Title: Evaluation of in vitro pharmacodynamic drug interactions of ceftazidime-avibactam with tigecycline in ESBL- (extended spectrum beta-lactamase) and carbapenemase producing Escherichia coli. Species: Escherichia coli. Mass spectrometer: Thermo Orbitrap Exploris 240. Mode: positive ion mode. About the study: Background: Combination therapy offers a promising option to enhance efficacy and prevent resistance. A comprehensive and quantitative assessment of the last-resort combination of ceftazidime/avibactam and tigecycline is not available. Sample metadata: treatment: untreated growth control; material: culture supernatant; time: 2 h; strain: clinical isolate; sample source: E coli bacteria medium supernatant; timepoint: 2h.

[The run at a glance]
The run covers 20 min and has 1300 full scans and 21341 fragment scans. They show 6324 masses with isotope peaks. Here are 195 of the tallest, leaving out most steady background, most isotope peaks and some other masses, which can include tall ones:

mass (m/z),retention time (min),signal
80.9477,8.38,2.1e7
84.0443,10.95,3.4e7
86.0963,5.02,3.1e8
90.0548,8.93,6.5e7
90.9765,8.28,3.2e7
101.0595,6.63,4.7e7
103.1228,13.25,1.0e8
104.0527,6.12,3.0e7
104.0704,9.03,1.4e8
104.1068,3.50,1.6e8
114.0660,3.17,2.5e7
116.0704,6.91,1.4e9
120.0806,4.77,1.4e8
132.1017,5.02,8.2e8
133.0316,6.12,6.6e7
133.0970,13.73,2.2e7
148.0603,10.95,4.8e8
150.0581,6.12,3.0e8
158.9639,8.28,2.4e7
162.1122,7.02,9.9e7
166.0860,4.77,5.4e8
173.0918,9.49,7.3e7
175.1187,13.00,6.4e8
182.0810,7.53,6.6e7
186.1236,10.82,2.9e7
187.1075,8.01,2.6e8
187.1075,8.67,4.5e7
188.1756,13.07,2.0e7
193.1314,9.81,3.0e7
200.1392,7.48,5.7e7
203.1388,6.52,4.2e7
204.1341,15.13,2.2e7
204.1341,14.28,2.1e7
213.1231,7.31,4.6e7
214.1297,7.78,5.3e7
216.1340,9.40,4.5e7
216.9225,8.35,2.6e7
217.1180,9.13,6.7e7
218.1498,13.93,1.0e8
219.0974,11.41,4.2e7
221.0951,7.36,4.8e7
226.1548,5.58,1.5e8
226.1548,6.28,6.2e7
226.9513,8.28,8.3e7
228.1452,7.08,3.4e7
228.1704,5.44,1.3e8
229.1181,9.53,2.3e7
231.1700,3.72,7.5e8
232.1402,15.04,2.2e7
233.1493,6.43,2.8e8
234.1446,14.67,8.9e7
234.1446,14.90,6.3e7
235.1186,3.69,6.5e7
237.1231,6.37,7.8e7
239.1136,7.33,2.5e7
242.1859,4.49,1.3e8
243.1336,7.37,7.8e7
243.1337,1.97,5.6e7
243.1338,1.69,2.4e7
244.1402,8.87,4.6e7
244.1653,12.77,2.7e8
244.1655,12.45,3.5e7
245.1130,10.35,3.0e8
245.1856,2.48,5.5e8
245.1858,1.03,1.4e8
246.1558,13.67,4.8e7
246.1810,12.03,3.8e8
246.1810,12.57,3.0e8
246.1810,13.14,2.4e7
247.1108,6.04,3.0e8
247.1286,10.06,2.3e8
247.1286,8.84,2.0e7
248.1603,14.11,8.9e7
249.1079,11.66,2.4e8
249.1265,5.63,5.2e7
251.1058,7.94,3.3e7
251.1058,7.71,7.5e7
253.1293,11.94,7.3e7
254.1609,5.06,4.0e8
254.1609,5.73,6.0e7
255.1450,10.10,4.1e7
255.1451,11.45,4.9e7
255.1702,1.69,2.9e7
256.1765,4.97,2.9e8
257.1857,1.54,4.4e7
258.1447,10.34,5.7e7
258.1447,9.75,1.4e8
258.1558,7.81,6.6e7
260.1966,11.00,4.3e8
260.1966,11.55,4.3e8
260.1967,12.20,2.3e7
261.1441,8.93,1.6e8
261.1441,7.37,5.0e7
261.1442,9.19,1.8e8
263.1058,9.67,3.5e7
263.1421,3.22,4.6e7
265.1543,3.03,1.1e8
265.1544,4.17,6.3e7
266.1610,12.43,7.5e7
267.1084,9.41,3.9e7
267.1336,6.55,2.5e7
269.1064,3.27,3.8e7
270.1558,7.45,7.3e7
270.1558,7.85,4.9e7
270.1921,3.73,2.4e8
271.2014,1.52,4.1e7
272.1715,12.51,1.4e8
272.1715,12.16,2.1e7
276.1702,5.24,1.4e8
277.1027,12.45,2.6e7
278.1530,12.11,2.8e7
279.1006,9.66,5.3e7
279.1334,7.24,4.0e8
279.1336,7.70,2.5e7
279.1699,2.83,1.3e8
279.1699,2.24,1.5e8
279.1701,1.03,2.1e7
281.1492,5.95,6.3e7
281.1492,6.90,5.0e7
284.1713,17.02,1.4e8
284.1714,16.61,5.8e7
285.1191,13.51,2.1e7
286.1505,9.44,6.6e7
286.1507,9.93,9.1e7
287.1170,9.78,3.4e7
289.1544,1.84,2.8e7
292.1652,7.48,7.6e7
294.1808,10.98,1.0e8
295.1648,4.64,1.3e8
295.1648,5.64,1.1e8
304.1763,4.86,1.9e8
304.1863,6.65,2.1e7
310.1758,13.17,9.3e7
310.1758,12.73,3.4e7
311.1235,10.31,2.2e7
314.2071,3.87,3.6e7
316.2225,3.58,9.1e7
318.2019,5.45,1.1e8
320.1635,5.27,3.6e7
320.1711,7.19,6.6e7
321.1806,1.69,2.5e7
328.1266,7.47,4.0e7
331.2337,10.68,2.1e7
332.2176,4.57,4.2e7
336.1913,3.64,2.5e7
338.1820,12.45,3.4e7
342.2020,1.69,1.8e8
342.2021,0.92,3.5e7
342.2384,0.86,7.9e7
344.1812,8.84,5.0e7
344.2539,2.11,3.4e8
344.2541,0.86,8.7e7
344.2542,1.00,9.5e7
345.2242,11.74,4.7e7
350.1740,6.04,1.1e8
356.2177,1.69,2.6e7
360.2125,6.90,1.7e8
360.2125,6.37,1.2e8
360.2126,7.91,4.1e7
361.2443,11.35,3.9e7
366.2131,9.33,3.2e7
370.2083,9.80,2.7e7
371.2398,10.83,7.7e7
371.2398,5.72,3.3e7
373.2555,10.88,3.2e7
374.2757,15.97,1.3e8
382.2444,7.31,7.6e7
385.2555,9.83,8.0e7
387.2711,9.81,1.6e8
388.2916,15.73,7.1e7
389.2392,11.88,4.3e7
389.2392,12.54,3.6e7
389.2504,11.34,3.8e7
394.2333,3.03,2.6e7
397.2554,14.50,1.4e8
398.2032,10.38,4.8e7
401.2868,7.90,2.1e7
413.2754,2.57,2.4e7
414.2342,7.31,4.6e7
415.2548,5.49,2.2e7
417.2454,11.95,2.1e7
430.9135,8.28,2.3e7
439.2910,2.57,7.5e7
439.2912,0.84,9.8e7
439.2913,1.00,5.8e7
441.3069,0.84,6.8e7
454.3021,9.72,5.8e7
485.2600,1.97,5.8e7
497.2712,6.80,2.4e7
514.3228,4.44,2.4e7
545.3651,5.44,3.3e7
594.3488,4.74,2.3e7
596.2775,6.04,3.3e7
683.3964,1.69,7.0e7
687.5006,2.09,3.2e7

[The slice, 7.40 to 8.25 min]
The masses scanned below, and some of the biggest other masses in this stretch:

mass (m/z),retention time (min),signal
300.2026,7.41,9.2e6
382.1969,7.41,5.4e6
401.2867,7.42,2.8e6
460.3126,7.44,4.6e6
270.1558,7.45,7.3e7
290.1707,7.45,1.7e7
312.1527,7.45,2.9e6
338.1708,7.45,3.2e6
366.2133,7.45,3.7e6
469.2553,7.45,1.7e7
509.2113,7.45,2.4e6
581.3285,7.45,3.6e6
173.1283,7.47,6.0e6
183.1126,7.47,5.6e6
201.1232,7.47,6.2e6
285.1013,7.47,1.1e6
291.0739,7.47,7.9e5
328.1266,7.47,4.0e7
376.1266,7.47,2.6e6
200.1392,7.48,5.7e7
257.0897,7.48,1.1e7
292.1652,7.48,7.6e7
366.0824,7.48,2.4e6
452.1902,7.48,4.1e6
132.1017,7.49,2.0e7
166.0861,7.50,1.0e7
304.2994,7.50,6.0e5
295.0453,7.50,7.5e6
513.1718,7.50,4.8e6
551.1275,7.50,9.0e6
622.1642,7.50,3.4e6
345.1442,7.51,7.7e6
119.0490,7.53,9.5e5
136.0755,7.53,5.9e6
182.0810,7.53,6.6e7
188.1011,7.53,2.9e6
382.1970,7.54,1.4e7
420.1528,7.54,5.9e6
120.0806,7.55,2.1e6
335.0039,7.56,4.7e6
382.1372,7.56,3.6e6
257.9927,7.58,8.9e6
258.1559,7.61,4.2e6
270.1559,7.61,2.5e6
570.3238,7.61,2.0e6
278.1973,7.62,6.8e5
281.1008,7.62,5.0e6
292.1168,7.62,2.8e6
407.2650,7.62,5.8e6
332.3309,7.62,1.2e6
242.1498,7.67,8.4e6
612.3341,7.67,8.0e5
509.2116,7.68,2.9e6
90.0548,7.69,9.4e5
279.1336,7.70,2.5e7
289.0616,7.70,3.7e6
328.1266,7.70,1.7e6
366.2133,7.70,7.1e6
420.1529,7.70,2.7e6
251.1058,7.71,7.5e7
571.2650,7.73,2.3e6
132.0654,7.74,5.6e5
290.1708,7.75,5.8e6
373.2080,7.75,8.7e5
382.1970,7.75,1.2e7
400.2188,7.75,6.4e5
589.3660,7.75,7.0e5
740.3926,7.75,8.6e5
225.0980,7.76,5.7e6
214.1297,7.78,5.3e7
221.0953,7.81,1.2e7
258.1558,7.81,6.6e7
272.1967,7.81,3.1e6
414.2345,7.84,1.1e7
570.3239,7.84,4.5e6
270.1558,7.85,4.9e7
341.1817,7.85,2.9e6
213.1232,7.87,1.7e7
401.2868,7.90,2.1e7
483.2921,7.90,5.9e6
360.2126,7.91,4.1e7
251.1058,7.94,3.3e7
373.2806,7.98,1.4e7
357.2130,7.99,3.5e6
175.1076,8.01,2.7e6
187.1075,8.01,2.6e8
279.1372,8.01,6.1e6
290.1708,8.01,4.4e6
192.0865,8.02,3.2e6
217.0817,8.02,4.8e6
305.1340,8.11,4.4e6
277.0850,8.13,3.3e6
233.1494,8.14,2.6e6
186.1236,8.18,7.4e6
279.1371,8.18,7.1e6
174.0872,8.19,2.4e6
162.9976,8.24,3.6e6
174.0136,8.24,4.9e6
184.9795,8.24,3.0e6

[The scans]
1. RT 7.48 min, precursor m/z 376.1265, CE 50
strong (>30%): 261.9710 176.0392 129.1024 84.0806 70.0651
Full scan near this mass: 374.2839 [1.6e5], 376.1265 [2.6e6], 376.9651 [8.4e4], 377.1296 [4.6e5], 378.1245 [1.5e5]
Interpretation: Ion C16H23KN3O5+, likely [M+K]+ of C16H23N3O5; structure open. Another ion of the same compound would help confirm this. Confidence 0.93.
Assigned peaks: 70.0651 C4H8N+; 84.0806 C5H10N+; 129.1024 C6H13N2O+

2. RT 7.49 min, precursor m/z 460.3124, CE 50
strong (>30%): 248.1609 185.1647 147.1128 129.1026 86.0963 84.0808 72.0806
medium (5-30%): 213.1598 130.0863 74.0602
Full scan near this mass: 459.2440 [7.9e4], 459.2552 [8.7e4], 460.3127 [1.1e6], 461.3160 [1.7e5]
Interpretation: Ion formula C21H42N5O6+; adduct and structure open. Confidence 1.00.
Assigned peaks: 72.0806 C4H10N+; 74.0602 C3H8NO+; 84.0808 C5H10N+; 86.0963 C5H12N+; 129.1026 C6H13N2O+; 130.0863 C6H12NO2+; 147.1128 C6H15N2O2+; 185.1647 C10H21N2O+; 213.1598 C11H21N2O2+; 248.1609 C10H22N3O4+

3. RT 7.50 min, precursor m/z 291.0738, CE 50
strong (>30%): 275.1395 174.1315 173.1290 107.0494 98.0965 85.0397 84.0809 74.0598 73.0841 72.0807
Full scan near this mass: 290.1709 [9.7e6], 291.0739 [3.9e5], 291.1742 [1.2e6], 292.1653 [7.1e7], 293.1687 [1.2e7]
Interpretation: [M+K]+ of C12H16N2O4: Ser-phe, NC(CO)C(=O)NC(Cc1ccccc1)C(=O)O, or an isomer much like it. Another ion of the same compound would help confirm this. Confidence 0.92.
Assigned peaks: 72.0807 C4H10N+; 74.0598 C3H8NO+; 84.0809 C5H10N+; 85.0397 C3H5N2O+; 98.0965 C6H12N+; 107.0494 C7H7O+

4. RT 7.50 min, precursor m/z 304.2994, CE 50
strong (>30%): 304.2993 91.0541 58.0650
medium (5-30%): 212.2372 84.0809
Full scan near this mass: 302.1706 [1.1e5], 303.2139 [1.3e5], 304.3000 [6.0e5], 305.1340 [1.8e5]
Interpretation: [M]+ of C21H38N: Benzododecinium, CCCCCCCCCCCC[N+](C)(C)Cc1ccccc1, or an isomer much like it. Confidence 0.97.
Assigned peaks: 58.0650 C3H8N+; 84.0809 C5H10N+; 91.0541 C7H7+; 212.2372 C14H30N+; 304.2993 C21H38N+ (precursor)

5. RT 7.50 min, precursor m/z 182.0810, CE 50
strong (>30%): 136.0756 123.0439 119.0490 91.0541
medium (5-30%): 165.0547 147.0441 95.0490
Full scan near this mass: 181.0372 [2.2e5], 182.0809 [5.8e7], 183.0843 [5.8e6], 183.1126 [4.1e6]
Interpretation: Putatively Tyrosine (C9H11NO3, [M+H]+): NC(Cc1ccc(O)cc1)C(=O)O.
Assigned peaks: 91.0541 C7H7+; 95.0490 C6H7O+; 119.0490 C8H7O+; 123.0439 C7H7O2+; 136.0756 C8H10NO+; 147.0441 C9H7O2+; 165.0547 C9H9O3+

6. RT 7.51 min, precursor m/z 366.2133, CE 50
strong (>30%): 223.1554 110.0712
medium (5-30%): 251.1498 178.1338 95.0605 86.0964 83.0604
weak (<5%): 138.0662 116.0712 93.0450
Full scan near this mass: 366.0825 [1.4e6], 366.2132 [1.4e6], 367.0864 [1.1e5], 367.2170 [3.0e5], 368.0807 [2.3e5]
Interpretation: Ion C17H28N5O4+, likely [M+H]+ of C17H27N5O4; structure open. Confidence 0.98.
Candidates for C17H27N5O4 [M+H]+, with the chance of each: CC(C)CC(NC(=O)C(N)Cc1cnc[nH]1)C(=O)N1CCCC1C(=O)O: 44%; CCC(C)C(NC(=O)C(N)Cc1cnc[nH]1)C(=O)N1CCCC1C(=O)O: 16%; other: 40%
Assigned peaks: 83.0604 C4H7N2+; 86.0964 C5H12N+; 93.0450 C5H5N2+; 95.0605 C5H7N2+; 110.0712 C5H8N3+; 116.0712 C5H10NO2+; 138.0662 C6H8N3O+; 178.1338 C10H16N3+; 223.1554 C11H19N4O+; 251.1498 C12H19N4O2+

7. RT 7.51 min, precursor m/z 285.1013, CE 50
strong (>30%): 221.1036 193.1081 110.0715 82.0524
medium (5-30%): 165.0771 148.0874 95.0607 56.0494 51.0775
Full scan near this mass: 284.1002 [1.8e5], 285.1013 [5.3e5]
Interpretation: Ion C11H17N4O3S+, likely [M+H]+ of C11H16N4O3S; structure open. Confidence 0.93.
Candidates for C11H16N4O3S [M+H]+, with the chance of each: C[S+]([O-])CCC1NC(=O)C(Cc2cnc[nH]2)NC1=O (in silico): 14%; other: 86%
Assigned peaks: 56.0494 C3H6N+; 95.0607 C5H7N2+; 110.0715 C5H8N3+; 148.0874 C8H10N3+; 165.0771 C7H9N4O+; 193.1081 C9H13N4O+; 221.1036 C10H13N4O2+

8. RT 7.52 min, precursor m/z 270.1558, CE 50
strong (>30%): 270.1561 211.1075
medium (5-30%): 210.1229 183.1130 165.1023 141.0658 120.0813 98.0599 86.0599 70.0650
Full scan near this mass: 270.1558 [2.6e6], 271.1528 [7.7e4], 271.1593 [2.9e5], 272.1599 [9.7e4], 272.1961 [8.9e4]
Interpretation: Ion C11H20N5O3+, likely [M+H]+ of C11H19N5O3; structure open. Confidence 0.97.
Candidates for C11H19N5O3 [M+H]+, with the chance of each: N=C(N)NCCCC1NC(=O)C2CC(O)CN2C1=O (in silico): 20%; other: 80%
Assigned peaks: 70.0650 C4H8N+; 86.0599 C4H8NO+; 98.0599 C5H8NO+; 120.0813 C8H10N+; 141.0658 C6H9N2O2+; 165.1023 C9H13N2O+; 183.1130 C9H15N2O2+; 210.1229 C10H16N3O2+; 211.1075 C10H15N2O3+; 270.1561 C11H20N5O3+ (precursor)

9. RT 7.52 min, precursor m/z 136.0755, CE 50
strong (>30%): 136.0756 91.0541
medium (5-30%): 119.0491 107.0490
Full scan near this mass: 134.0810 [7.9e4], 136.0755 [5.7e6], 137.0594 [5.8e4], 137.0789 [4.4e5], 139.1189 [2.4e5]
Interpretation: Comes out with scan 5, which has this ion among its fragments, so it may be a piece formed before the scan. From this scan alone: Ion formula C8H10NO+; adduct and structure open. Possibly formed in the source. Confidence 1.00.
Assigned peaks: 91.0541 C7H7+; 107.0490 C7H7O+; 119.0491 C8H7O+; 136.0756 C8H10NO+ (precursor)

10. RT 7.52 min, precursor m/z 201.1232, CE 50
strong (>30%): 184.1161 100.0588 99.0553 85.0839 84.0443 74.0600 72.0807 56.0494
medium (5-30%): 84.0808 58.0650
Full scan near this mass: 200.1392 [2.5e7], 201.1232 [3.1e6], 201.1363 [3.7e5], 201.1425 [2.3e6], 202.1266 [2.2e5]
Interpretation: Ion formula C9H17N2O3+; adduct and structure open. Confidence 1.00.
Candidates for C9H16N2O3 [M+H]+, with the chance of each: 3-[(1R)-1-hydroxyethyl]-6-propan-2-ylpiperazine-2,5-dione, CC(C)C1NC(=O)C(C(C)O)NC1=O: 15%; other: 85%
Assigned peaks: 56.0494 C3H6N+; 58.0650 C3H8N+; 72.0807 C4H10N+; 74.0600 C3H8NO+; 84.0443 C4H6NO+; 84.0808 C5H10N+; 99.0553 C4H7N2O+

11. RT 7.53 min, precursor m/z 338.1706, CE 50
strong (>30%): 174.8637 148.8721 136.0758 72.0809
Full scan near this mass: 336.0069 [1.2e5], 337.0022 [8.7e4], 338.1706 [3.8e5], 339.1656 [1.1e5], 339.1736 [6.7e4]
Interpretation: Comes out with scan 1, and the two masses fit one molecule, C16H23N3O5, as [M+K]+ there and [M+H]+ here. That would make the ion C16H24N3O5+.
Candidates for C16H23N3O5 [M+H]+, with the chance of each: Val-Tyr-Gly, CC(C)C(N)C(=O)NC(Cc1ccc(O)cc1)C(=O)NCC(=O)O: 5%; Val-Gly-Tyr, CC(C)C(N)C(=O)NCC(=O)NC(Cc1ccc(O)cc1)C(=O)O: 4%; Tyr-Gly-Val, CC(C)C(NC(=O)CNC(=O)C(N)Cc1ccc(O)cc1)C(=O)O: 4%; other: 87%
Assigned peaks: 72.0809 C4H10N+; 136.0758 C8H10NO+

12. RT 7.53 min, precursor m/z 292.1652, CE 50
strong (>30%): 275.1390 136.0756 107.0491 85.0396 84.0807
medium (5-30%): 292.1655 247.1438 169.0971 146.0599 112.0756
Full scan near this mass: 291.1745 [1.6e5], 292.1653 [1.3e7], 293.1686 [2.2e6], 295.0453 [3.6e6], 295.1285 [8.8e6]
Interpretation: Ion formula C15H22N3O3+; adduct and structure open. Confidence 0.99. Likely class: Carboxylic acids and derivatives.
Assigned peaks: 84.0807 C5H10N+; 85.0396 C3H5N2O+; 107.0491 C7H7O+; 112.0756 C6H10NO+; 136.0756 C8H10NO+; 146.0599 C9H8NO+; 169.0971 C8H13N2O2+; 247.1438 C14H19N2O2+; 275.1390 C15H19N2O3+; 292.1655 C15H22N3O3+ (precursor)

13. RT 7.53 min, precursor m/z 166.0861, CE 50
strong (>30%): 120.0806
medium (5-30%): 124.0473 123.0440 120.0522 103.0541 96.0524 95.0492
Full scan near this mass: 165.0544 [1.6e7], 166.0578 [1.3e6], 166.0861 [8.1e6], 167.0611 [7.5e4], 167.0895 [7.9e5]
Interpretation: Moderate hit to Phenylalanine, NC(Cc1ccccc1)C(=O)O; C9H11NO2 as [M+H]+. The formula is firmer than the structure.
Assigned peaks: 103.0541 C8H7+; 120.0806 C8H10N+

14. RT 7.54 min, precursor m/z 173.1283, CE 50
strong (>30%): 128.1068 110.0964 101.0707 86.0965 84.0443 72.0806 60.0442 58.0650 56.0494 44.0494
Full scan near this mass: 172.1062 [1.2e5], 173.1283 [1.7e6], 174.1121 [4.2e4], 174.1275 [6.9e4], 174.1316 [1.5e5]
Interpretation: Ion formula C8H17N2O2+; adduct and structure open. Confidence 0.99.
Assigned peaks: 44.0494 C2H6N+; 56.0494 C3H6N+; 58.0650 C3H8N+; 60.0442 C2H6NO+; 72.0806 C4H10N+; 84.0443 C4H6NO+; 86.0965 C5H12N+; 101.0707 C4H9N2O+; 110.0964 C7H12N+; 128.1068 C7H14NO+

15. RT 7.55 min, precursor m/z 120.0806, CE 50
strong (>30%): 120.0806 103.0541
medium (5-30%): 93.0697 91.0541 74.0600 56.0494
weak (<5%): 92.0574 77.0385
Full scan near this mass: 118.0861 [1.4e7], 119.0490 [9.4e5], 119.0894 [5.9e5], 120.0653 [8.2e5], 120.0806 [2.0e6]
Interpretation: Ion formula C8H10N+; adduct and structure open. Possibly formed in the source. Confidence 1.00.
Assigned peaks: 56.0494 C3H6N+; 77.0385 C6H5+; 91.0541 C7H7+; 93.0697 C7H9+; 103.0541 C8H7+; 120.0806 C8H10N+ (precursor)

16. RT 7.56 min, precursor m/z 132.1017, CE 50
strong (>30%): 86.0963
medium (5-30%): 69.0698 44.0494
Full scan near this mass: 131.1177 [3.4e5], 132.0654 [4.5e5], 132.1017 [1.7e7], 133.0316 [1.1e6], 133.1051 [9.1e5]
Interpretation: [M+H]+ of C6H13NO2. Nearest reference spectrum Leucine, CC(C)CC(N)C(=O)O; the fit is partial, so an isomer is as likely. Alternative with the same formula: Norleucine (CCCCC(N)C(=O)O).
Assigned peaks: 44.0494 C2H6N+; 69.0698 C5H9+; 86.0963 C5H12N+

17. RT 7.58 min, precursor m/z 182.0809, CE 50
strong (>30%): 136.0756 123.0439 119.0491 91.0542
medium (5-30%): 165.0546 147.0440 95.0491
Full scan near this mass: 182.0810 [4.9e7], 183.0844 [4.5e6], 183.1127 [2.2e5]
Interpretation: Level 2: Tyrosine | C9H11NO3 | [M+H]+ | NC(Cc1ccc(O)cc1)C(=O)O.
Assigned peaks: 91.0542 C7H7+; 95.0491 C6H7O+; 119.0491 C8H7O+; 123.0439 C7H7O2+; 136.0756 C8H10NO+; 147.0440 C9H7O2+; 165.0546 C9H9O3+

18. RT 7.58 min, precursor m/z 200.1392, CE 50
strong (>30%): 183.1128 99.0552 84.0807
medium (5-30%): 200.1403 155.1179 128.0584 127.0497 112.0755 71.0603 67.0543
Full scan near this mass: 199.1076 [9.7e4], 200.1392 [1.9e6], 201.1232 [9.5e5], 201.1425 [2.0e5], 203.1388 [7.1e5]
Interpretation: Ion formula C9H18N3O2+; adduct and structure open. Confidence 0.99. Likely class: Carboxylic acids and derivatives.
Candidates for C9H17N3O2 [M+H]+, with the chance of each: 3-(4-aminobutyl)-6-methylpiperazine-2,5-dione, CC1NC(=O)C(CCCCN)NC1=O: 27%; other: 73%
Assigned peaks: 67.0543 C5H7+; 71.0603 C3H7N2+; 84.0807 C5H10N+; 99.0552 C4H7N2O+; 112.0755 C6H10NO+; 127.0497 C5H7N2O2+; 155.1179 C8H15N2O+; 183.1128 C9H15N2O2+; 200.1403 C9H18N3O2+ (precursor)

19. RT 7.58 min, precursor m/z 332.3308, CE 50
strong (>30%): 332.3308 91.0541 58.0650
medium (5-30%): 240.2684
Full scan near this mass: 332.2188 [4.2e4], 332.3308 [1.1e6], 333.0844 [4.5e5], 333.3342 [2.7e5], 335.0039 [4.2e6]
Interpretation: [M]+ of C23H42N: Benzyl-dimethyl-tetradecylammonium, CCCCCCCCCCCCCC[N+](C)(C)Cc1ccccc1, or an isomer much like it. Confidence 0.96.
Assigned peaks: 58.0650 C3H8N+; 91.0541 C7H7+; 240.2684 C16H34N+; 332.3308 C23H42N+ (precursor)

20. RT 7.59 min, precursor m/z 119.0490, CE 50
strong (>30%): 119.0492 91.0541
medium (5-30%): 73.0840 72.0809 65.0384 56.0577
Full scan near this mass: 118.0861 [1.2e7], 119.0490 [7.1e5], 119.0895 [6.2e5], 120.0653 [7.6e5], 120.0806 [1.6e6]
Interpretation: Appears at about the same time as scan 5, whose fragments include this mass, so it may be a piece formed before the scan. Going by this scan only: Ion formula C8H7O+; adduct and structure open. Confidence 0.99.
Assigned peaks: 65.0384 C5H5+; 91.0541 C7H7+; 119.0492 C8H7O+ (precursor)

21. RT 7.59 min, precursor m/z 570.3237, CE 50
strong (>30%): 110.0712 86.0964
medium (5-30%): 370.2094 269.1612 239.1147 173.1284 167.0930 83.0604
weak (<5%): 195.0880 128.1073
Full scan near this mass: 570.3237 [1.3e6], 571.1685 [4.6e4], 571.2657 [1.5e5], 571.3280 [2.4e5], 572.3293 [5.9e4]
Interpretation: Ion C25H44N7O8+, likely [M+H]+ of C25H43N7O8; structure open. Confidence 0.99. Likely class: Carboxylic acids and derivatives.
Assigned peaks: 83.0604 C4H7N2+; 86.0964 C5H12N+; 110.0712 C5H8N3+; 128.1073 C7H14NO+; 167.0930 C7H11N4O+; 173.1284 C8H17N2O2+; 195.0880 C8H11N4O2+; 239.1147 C12H17NO4+•; 269.1612 C12H21N4O3+

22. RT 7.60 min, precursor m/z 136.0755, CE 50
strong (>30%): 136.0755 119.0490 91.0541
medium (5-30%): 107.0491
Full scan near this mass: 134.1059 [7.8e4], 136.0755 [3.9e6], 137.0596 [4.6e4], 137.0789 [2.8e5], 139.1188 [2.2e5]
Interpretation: Elutes with scan 5, whose fragments include this mass, so it may be a piece formed before the scan. Without that clue: Ion formula C8H10NO+; adduct and structure open. Possibly formed in the source. Confidence 1.00.
Assigned peaks: 91.0541 C7H7+; 107.0491 C7H7O+; 119.0490 C8H7O+; 136.0755 C8H10NO+ (precursor)

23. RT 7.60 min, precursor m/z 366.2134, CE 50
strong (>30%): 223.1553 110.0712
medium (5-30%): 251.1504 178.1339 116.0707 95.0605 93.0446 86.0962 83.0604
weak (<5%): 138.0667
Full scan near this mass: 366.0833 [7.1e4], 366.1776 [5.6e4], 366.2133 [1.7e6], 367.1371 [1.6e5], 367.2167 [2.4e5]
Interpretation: Ion C17H28N5O4+, likely [M+H]+ of C17H27N5O4; structure open. Confidence 0.98.
Candidates for C17H27N5O4 [M+H]+, with the chance of each: CC(C)CC(NC(=O)C(N)Cc1cnc[nH]1)C(=O)N1CCCC1C(=O)O: 44%; CCC(C)C(NC(=O)C(N)Cc1cnc[nH]1)C(=O)N1CCCC1C(=O)O: 16%; other: 40%
Assigned peaks: 83.0604 C4H7N2+; 86.0962 C5H12N+; 93.0446 C5H5N2+; 95.0605 C5H7N2+; 110.0712 C5H8N3+; 116.0707 C5H10NO2+; 138.0667 C6H8N3O+; 178.1339 C10H16N3+; 223.1553 C11H19N4O+; 251.1504 C12H19N4O2+

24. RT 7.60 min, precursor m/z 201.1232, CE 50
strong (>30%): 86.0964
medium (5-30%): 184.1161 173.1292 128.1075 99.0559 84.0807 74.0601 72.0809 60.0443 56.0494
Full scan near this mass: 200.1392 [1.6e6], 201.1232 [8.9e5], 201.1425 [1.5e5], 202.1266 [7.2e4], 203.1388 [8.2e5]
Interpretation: Ion formula C9H17N2O3+; adduct and structure open. Confidence 1.00.
Candidates for C9H16N2O3 [M+H]+, with the chance of each: Cyclo-(Ile-Ser), CCC(C)C1NC(=O)C(CO)NC1=O: 10%; CC(C)CC1N=C(O)C(CO)N=C1O: 4%; other: 86%
Assigned peaks: 56.0494 C3H6N+; 60.0443 C2H6NO+; 72.0809 C4H10N+; 74.0601 C3H8NO+; 84.0807 C5H10N+; 86.0964 C5H12N+; 99.0559 C4H7N2O+; 128.1075 C7H14NO+; 173.1292 C8H17N2O2+

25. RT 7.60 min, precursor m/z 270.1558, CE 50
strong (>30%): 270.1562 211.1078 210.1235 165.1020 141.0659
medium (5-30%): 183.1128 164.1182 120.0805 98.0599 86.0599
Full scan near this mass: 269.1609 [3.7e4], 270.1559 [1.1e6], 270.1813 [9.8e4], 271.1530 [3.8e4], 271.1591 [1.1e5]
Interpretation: Ion C11H20N5O3+, likely [M+H]+ of C11H19N5O3; structure open. Confidence 0.99.
Candidates for C11H19N5O3 [M+H]+, with the chance of each: N=C(N)NCCCC1NC(=O)C2CC(O)CN2C1=O (in silico): 20%; other: 80%
Assigned peaks: 86.0599 C4H8NO+; 98.0599 C5H8NO+; 120.0805 C8H10N+; 141.0659 C6H9N2O2+; 164.1182 C9H14N3+; 165.1020 C9H13N2O+; 183.1128 C9H15N2O2+; 210.1235 C10H16N3O2+; 211.1078 C10H15N2O3+; 270.1562 C11H20N5O3+ (precursor)

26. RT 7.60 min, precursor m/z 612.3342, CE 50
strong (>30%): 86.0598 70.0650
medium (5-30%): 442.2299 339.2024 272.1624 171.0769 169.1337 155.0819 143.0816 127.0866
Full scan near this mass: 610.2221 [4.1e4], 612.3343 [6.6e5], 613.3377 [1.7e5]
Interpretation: Ion C27H46N7O9+, likely [M+H]+ of C27H45N7O9; structure open. Confidence 0.97.
Assigned peaks: 70.0650 C4H8N+; 86.0598 C4H8NO+; 127.0866 C6H11N2O+; 143.0816 C6H11N2O2+; 155.0819 C7H11N2O2+; 169.1337 C9H17N2O+; 171.0769 C7H11N2O3+; 272.1624 C13H18N7+; 339.2024 C16H27N4O4+; 442.2299 C19H32N5O7+

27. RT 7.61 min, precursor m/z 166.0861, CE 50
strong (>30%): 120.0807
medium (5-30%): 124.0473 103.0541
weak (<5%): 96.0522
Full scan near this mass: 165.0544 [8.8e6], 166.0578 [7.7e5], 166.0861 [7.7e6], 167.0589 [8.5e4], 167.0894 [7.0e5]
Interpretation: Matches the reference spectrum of Phenylalanine. Formula C9H11NO2, ion [M+H]+, structure O=C(O)C(N)Cc1ccccc1.
Assigned peaks: 103.0541 C8H7+; 120.0807 C8H10N+

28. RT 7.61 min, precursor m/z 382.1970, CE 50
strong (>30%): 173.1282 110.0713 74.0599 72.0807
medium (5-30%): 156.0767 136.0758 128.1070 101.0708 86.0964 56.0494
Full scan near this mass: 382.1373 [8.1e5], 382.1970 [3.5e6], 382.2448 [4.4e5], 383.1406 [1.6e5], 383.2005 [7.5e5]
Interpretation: Ion C18H28N3O6+, likely [M+H]+ of C18H27N3O6; structure open. Confidence 1.00. Likely class: Polypeptides.
Candidates for C18H27N3O6 [M+H]+, with the chance of each: Thr-Val-Tyr, CC(C)C(NC(=O)C(N)C(C)O)C(=O)NC(Cc1ccc(O)cc1)C(=O)O: 50%; Val-Thr-Tyr, CC(C)C(N)C(=O)NC(C(=O)NC(Cc1ccc(O)cc1)C(=O)O)C(C)O: 4%; other: 46%
Assigned peaks: 56.0494 C3H6N+; 72.0807 C4H10N+; 74.0599 C3H8NO+; 86.0964 C5H12N+; 101.0708 C4H9N2O+; 110.0713 C5H8N3+; 128.1070 C7H14NO+; 136.0758 C8H10NO+; 156.0767 C6H10N3O2+; 173.1282 C8H17N2O2+

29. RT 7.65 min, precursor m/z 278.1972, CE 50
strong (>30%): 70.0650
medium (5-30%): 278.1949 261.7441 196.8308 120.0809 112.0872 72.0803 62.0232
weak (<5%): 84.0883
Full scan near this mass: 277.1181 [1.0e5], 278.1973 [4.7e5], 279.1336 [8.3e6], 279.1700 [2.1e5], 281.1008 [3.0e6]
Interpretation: Ion formula C14H24N5O+; adduct and structure open. Confidence 0.90.
Assigned peaks: 70.0650 C4H8N+; 72.0803 C4H10N+; 112.0872 C5H10N3+; 120.0809 C8H10N+; 278.1949 C14H24N5O+ (precursor)

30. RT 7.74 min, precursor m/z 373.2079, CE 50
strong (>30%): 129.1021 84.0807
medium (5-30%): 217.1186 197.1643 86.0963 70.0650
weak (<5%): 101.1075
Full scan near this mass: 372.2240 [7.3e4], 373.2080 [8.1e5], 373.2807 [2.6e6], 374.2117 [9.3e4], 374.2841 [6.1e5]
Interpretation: Best ion formula, uncertain: C16H29N4O6+. Confidence 0.85. The spectrum may be mixed.
Assigned peaks: 70.0650 C4H8N+; 84.0807 C5H10N+; 86.0963 C5H12N+; 101.1075 C5H13N2+; 129.1021 C6H13N2O+; 197.1643 C11H21N2O+; 217.1186 C9H17N2O4+

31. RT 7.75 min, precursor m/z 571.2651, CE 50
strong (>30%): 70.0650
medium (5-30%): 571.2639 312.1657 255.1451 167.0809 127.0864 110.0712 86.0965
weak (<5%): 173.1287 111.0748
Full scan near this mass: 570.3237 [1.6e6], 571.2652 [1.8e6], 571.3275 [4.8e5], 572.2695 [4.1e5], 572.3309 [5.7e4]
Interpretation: Low-mass fragments fit 167.0809 C8H11N2O2+, 127.0864 C6H11N2O+, 110.0712 C5H8N3+, 86.0965 C5H12N+, 70.0650 C4H8N+. Possible markers: 110.0712 (histidine immonium), 70.0650 (proline immonium). Candidate ion formulas, none certain: C29H37F2N6O2S+, score 0.12.

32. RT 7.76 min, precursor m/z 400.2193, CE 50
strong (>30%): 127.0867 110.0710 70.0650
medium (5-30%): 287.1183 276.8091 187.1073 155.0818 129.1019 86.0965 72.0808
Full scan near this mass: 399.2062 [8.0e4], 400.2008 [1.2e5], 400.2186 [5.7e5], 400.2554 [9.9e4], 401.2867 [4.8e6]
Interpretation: Best ion formula, uncertain: C17H30N5O6+. Confidence 0.87.
Assigned peaks: 70.0650 C4H8N+; 72.0808 C4H10N+; 86.0965 C5H12N+; 110.0710 C5H8N3+; 127.0867 C6H11N2O+; 129.1019 C6H13N2O+; 155.0818 C7H11N2O2+; 187.1073 C8H15N2O3+

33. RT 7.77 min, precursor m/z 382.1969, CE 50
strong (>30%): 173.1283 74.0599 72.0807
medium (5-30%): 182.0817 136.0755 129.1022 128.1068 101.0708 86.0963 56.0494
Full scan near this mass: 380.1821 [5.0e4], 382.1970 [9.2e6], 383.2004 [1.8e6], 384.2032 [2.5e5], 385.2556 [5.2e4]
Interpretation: Ion C18H28N3O6+, likely [M+H]+ of C18H27N3O6; structure open. Confidence 1.00.
Candidates for C18H27N3O6 [M+H]+, with the chance of each: Thr-Val-Tyr, CC(C)C(NC(=O)C(N)C(C)O)C(=O)NC(Cc1ccc(O)cc1)C(=O)O: 50%; Val-Thr-Tyr, CC(C)C(N)C(=O)NC(C(=O)NC(Cc1ccc(O)cc1)C(=O)O)C(C)O: 4%; other: 46%
Assigned peaks: 56.0494 C3H6N+; 72.0807 C4H10N+; 74.0599 C3H8NO+; 86.0963 C5H12N+; 101.0708 C4H9N2O+; 128.1068 C7H14NO+; 129.1022 C6H13N2O+; 136.0755 C8H10NO+; 173.1283 C8H17N2O2+; 182.0817 C9H12NO3+

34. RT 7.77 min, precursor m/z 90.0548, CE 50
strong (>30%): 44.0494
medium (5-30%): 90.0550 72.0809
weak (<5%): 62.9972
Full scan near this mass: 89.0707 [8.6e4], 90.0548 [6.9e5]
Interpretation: Ion C3H8NO2+, likely [M+H]+ of C3H7NO2; structure open. Confidence 0.83.
Candidates for C3H7NO2 [M+H]+, with the chance of each: Alanine, CC(N)C(=O)O: 34%; Sarcosine, CNCC(=O)O: 3%; other: 63%
Assigned peaks: 44.0494 C2H6N+; 90.0550 C3H8NO2+ (precursor)

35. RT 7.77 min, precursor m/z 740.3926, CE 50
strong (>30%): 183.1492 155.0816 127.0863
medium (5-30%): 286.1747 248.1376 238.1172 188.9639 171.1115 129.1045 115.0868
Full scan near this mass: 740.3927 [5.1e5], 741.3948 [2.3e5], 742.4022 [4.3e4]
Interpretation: Low-mass fragments fit 155.0816 C7H11N2O2+, 127.0863 C6H11N2O+, 115.0868 C5H11N2O+.

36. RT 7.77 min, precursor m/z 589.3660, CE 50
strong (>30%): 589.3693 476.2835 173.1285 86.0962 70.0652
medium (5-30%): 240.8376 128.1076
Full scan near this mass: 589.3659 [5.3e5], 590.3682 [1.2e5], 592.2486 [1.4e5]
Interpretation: Ion C25H49N8O8+, likely [M+H]+ of C25H48N8O8; structure open. A better scan would help confirm this. Confidence 0.92.
Assigned peaks: 70.0652 C4H8N+; 86.0962 C5H12N+; 128.1076 C7H14NO+; 173.1285 C8H17N2O2+; 589.3693 C25H49N8O8+ (precursor)

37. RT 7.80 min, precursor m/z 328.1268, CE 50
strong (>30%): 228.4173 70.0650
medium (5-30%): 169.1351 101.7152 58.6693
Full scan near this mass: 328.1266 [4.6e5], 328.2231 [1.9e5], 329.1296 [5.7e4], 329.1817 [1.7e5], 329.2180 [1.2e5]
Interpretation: Ion formula C12H23KN3O5+; adduct and structure open. Another ion of the same compound would help confirm this. Much of the strong signal is not assigned to this ion.

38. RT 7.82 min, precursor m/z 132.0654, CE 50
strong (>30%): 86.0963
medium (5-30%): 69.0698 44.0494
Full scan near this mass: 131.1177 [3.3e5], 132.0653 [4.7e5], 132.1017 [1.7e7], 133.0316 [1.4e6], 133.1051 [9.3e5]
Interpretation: Ion formula C5H10NO3+; adduct and structure open. Much of the strong signal is not assigned to this ion. The spectrum may be mixed.

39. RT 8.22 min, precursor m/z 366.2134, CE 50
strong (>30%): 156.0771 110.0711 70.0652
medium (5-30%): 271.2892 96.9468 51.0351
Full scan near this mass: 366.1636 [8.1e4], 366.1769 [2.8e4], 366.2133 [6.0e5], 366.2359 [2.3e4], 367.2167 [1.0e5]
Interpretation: Ion C17H28N5O4+, likely [M+H]+ of C17H27N5O4; structure open. Confidence 0.94.
Candidates for C17H27N5O4 [M+H]+, with the chance of each: CC(C)CC(N)C(=O)N1CCCC1C(=O)NC(Cc1cnc[nH]1)C(=O)O: 49%; CCC(C)C(N)C(=O)N1CCCC1C(=O)NC(Cc1cnc[nH]1)C(=O)O: 6%; other: 45%
Assigned peaks: 70.0652 C4H8N+; 110.0711 C5H8N3+; 156.0771 C6H10N3O2+

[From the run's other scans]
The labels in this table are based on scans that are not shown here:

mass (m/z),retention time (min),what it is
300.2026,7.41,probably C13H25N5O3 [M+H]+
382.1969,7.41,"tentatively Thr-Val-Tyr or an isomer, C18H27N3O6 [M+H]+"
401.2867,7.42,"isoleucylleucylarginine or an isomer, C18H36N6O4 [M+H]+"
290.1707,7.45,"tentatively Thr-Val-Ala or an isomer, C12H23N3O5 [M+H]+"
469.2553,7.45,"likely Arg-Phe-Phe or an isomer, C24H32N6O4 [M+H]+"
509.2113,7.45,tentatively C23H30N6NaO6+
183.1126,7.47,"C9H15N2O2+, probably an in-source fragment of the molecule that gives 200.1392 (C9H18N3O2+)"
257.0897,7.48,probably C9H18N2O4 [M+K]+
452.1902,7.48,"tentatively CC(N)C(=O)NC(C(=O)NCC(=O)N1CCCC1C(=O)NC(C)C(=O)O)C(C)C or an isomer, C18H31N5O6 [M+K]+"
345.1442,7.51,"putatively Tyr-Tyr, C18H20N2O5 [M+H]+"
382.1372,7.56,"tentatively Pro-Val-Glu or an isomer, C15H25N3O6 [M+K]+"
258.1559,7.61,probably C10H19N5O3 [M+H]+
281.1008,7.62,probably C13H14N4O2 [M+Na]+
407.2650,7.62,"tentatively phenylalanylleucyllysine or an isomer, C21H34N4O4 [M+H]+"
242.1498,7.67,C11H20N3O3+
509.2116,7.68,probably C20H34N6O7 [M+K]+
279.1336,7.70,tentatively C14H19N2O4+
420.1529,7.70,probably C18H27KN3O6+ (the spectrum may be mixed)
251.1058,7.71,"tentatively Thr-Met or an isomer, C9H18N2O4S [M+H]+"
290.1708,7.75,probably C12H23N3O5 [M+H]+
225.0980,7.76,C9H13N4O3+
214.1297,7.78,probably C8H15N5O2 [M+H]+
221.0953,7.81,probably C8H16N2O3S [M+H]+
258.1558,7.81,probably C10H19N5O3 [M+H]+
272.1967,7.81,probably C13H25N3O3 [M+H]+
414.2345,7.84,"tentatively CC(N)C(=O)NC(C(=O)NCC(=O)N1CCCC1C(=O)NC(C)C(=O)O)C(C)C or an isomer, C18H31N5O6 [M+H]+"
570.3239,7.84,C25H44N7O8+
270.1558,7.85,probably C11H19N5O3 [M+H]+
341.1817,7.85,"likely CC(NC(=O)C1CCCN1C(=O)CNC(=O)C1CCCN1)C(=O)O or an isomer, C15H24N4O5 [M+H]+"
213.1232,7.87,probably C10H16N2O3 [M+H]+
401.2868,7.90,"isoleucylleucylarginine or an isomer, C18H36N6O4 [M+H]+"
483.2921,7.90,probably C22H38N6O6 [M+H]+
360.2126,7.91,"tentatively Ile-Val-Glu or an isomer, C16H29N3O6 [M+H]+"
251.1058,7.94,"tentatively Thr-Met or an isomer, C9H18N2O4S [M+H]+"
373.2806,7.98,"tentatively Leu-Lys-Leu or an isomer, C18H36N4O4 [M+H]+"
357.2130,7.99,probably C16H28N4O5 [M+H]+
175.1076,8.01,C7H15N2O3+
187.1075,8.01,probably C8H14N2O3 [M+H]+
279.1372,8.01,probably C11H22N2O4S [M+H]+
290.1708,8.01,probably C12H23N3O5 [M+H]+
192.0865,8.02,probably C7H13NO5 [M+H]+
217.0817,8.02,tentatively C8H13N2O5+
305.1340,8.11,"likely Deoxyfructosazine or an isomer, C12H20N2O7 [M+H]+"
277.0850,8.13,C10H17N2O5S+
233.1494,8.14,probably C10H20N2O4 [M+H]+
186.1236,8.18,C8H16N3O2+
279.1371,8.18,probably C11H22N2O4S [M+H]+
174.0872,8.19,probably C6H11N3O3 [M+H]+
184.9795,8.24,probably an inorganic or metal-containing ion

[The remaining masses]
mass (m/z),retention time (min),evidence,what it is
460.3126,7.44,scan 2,C21H42N5O6+
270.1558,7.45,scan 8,probably C11H19N5O3 [M+H]+
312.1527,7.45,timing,probably [M+Na]+ of the molecule that gives 290.1707 (tentatively Thr-Val-Ala or an isomer)
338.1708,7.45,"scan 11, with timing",probably [M+H]+ of the molecule that gives 376.1266 (C16H23N3O5)
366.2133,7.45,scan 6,probably C17H27N5O4 [M+H]+
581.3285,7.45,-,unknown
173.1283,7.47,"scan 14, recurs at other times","C8H17N2O2+ (perhaps background, or a peak's tail)"
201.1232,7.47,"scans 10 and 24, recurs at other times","C9H17N2O3+ (perhaps background, or a peak's tail)"
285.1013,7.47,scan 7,probably C11H16N4O3S [M+H]+
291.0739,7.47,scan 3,"likely Ser-phe or an isomer, C12H16N2O4 [M+K]+"
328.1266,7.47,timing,probably [M+K]+ of the molecule that gives 290.1707 (tentatively Thr-Val-Ala or an isomer)
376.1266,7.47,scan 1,probably C16H23N3O5 [M+K]+
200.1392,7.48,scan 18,C9H18N3O2+
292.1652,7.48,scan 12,C15H22N3O3+
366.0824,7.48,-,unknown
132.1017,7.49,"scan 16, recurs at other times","tentatively Leucine or an isomer, C6H13NO2 [M+H]+ (perhaps background, or a peak's tail)"
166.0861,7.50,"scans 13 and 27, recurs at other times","putatively Phenylalanine, C9H11NO2 [M+H]+ (perhaps background, or a peak's tail)"
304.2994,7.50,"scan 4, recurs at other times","Benzododecinium or an isomer, C21H38N [M]+, usually a lab contaminant (perhaps background, or a peak's tail)"
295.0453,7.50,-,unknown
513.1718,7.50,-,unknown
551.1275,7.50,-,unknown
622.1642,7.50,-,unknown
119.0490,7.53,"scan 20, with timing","C8H7O+, probably an in-source fragment of the molecule that gives 182.0810 (putatively Tyrosine)"
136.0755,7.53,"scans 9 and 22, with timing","C8H10NO+, probably an in-source fragment of the molecule that gives 182.0810 (putatively Tyrosine)"
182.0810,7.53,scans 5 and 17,"putatively Tyrosine, C9H11NO3 [M+H]+"
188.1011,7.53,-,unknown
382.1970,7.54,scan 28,probably C18H27N3O6 [M+H]+
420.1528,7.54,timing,probably [M+K]+ of the molecule that gives 382.1970 (C18H27N3O6)
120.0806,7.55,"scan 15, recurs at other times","C8H10N+ (perhaps background, or a peak's tail)"
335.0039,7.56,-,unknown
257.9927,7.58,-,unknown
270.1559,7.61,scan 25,probably C11H19N5O3 [M+H]+
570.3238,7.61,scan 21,probably C25H43N7O8 [M+H]+
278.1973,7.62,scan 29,C14H24N5O+
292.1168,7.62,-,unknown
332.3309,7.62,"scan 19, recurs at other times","Benzyl-dimethyl-tetradecylammonium or an isomer, C23H42N [M]+, usually a lab contaminant (perhaps background, or a peak's tail)"
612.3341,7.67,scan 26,probably C27H45N7O9 [M+H]+
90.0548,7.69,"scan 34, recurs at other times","probably C3H7NO2 [M+H]+ (perhaps background, or a peak's tail)"
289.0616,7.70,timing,probably [M+K]+ of the molecule that gives 251.1058 (tentatively Thr-Met or an isomer)
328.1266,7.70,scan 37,probably C12H23KN3O5+ (the spectrum may be mixed)
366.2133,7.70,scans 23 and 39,probably C17H27N5O4 [M+H]+
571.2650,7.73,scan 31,unknown
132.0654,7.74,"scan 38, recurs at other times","probably C5H10NO3+ (the spectrum may be mixed) (perhaps background, or a peak's tail)"
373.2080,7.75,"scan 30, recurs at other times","tentatively C16H29N4O6+ (the spectrum may be mixed) (perhaps background, or a peak's tail)"
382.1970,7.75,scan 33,probably C18H27N3O6 [M+H]+
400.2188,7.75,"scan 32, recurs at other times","tentatively C17H30N5O6+ (perhaps background, or a peak's tail)"
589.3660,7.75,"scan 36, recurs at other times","probably C25H48N8O8 [M+H]+ (perhaps background, or a peak's tail)"
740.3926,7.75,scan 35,unknown
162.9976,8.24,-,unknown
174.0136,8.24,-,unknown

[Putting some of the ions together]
- At 7.45 min, 3 masses probably come from one molecule, tentatively Thr-Val-Ala or an isomer (C12H23N3O5): 290.1707 [M+H]+, 312.1527 [M+Na]+ and 328.1266 [M+K]+.
- At 7.47 min, 2 masses probably come from one molecule, C16H23N3O5: 376.1266 [M+K]+ and 338.1708 [M+H]+.
- At 7.53 min, 3 masses probably come from one molecule, putatively Tyrosine (C9H11NO3): 182.0810 [M+H]+, 119.0490 fragment and 136.0755 fragment.
- At 7.54 min, 2 masses probably come from one molecule, C18H27N3O6: 382.1970 [M+H]+ and 420.1528 [M+K]+.
- At 7.71 min, 2 masses probably come from one molecule, tentatively Thr-Met or an isomer (C9H18N2O4S): 251.1058 [M+H]+ and 289.0616 [M+K]+.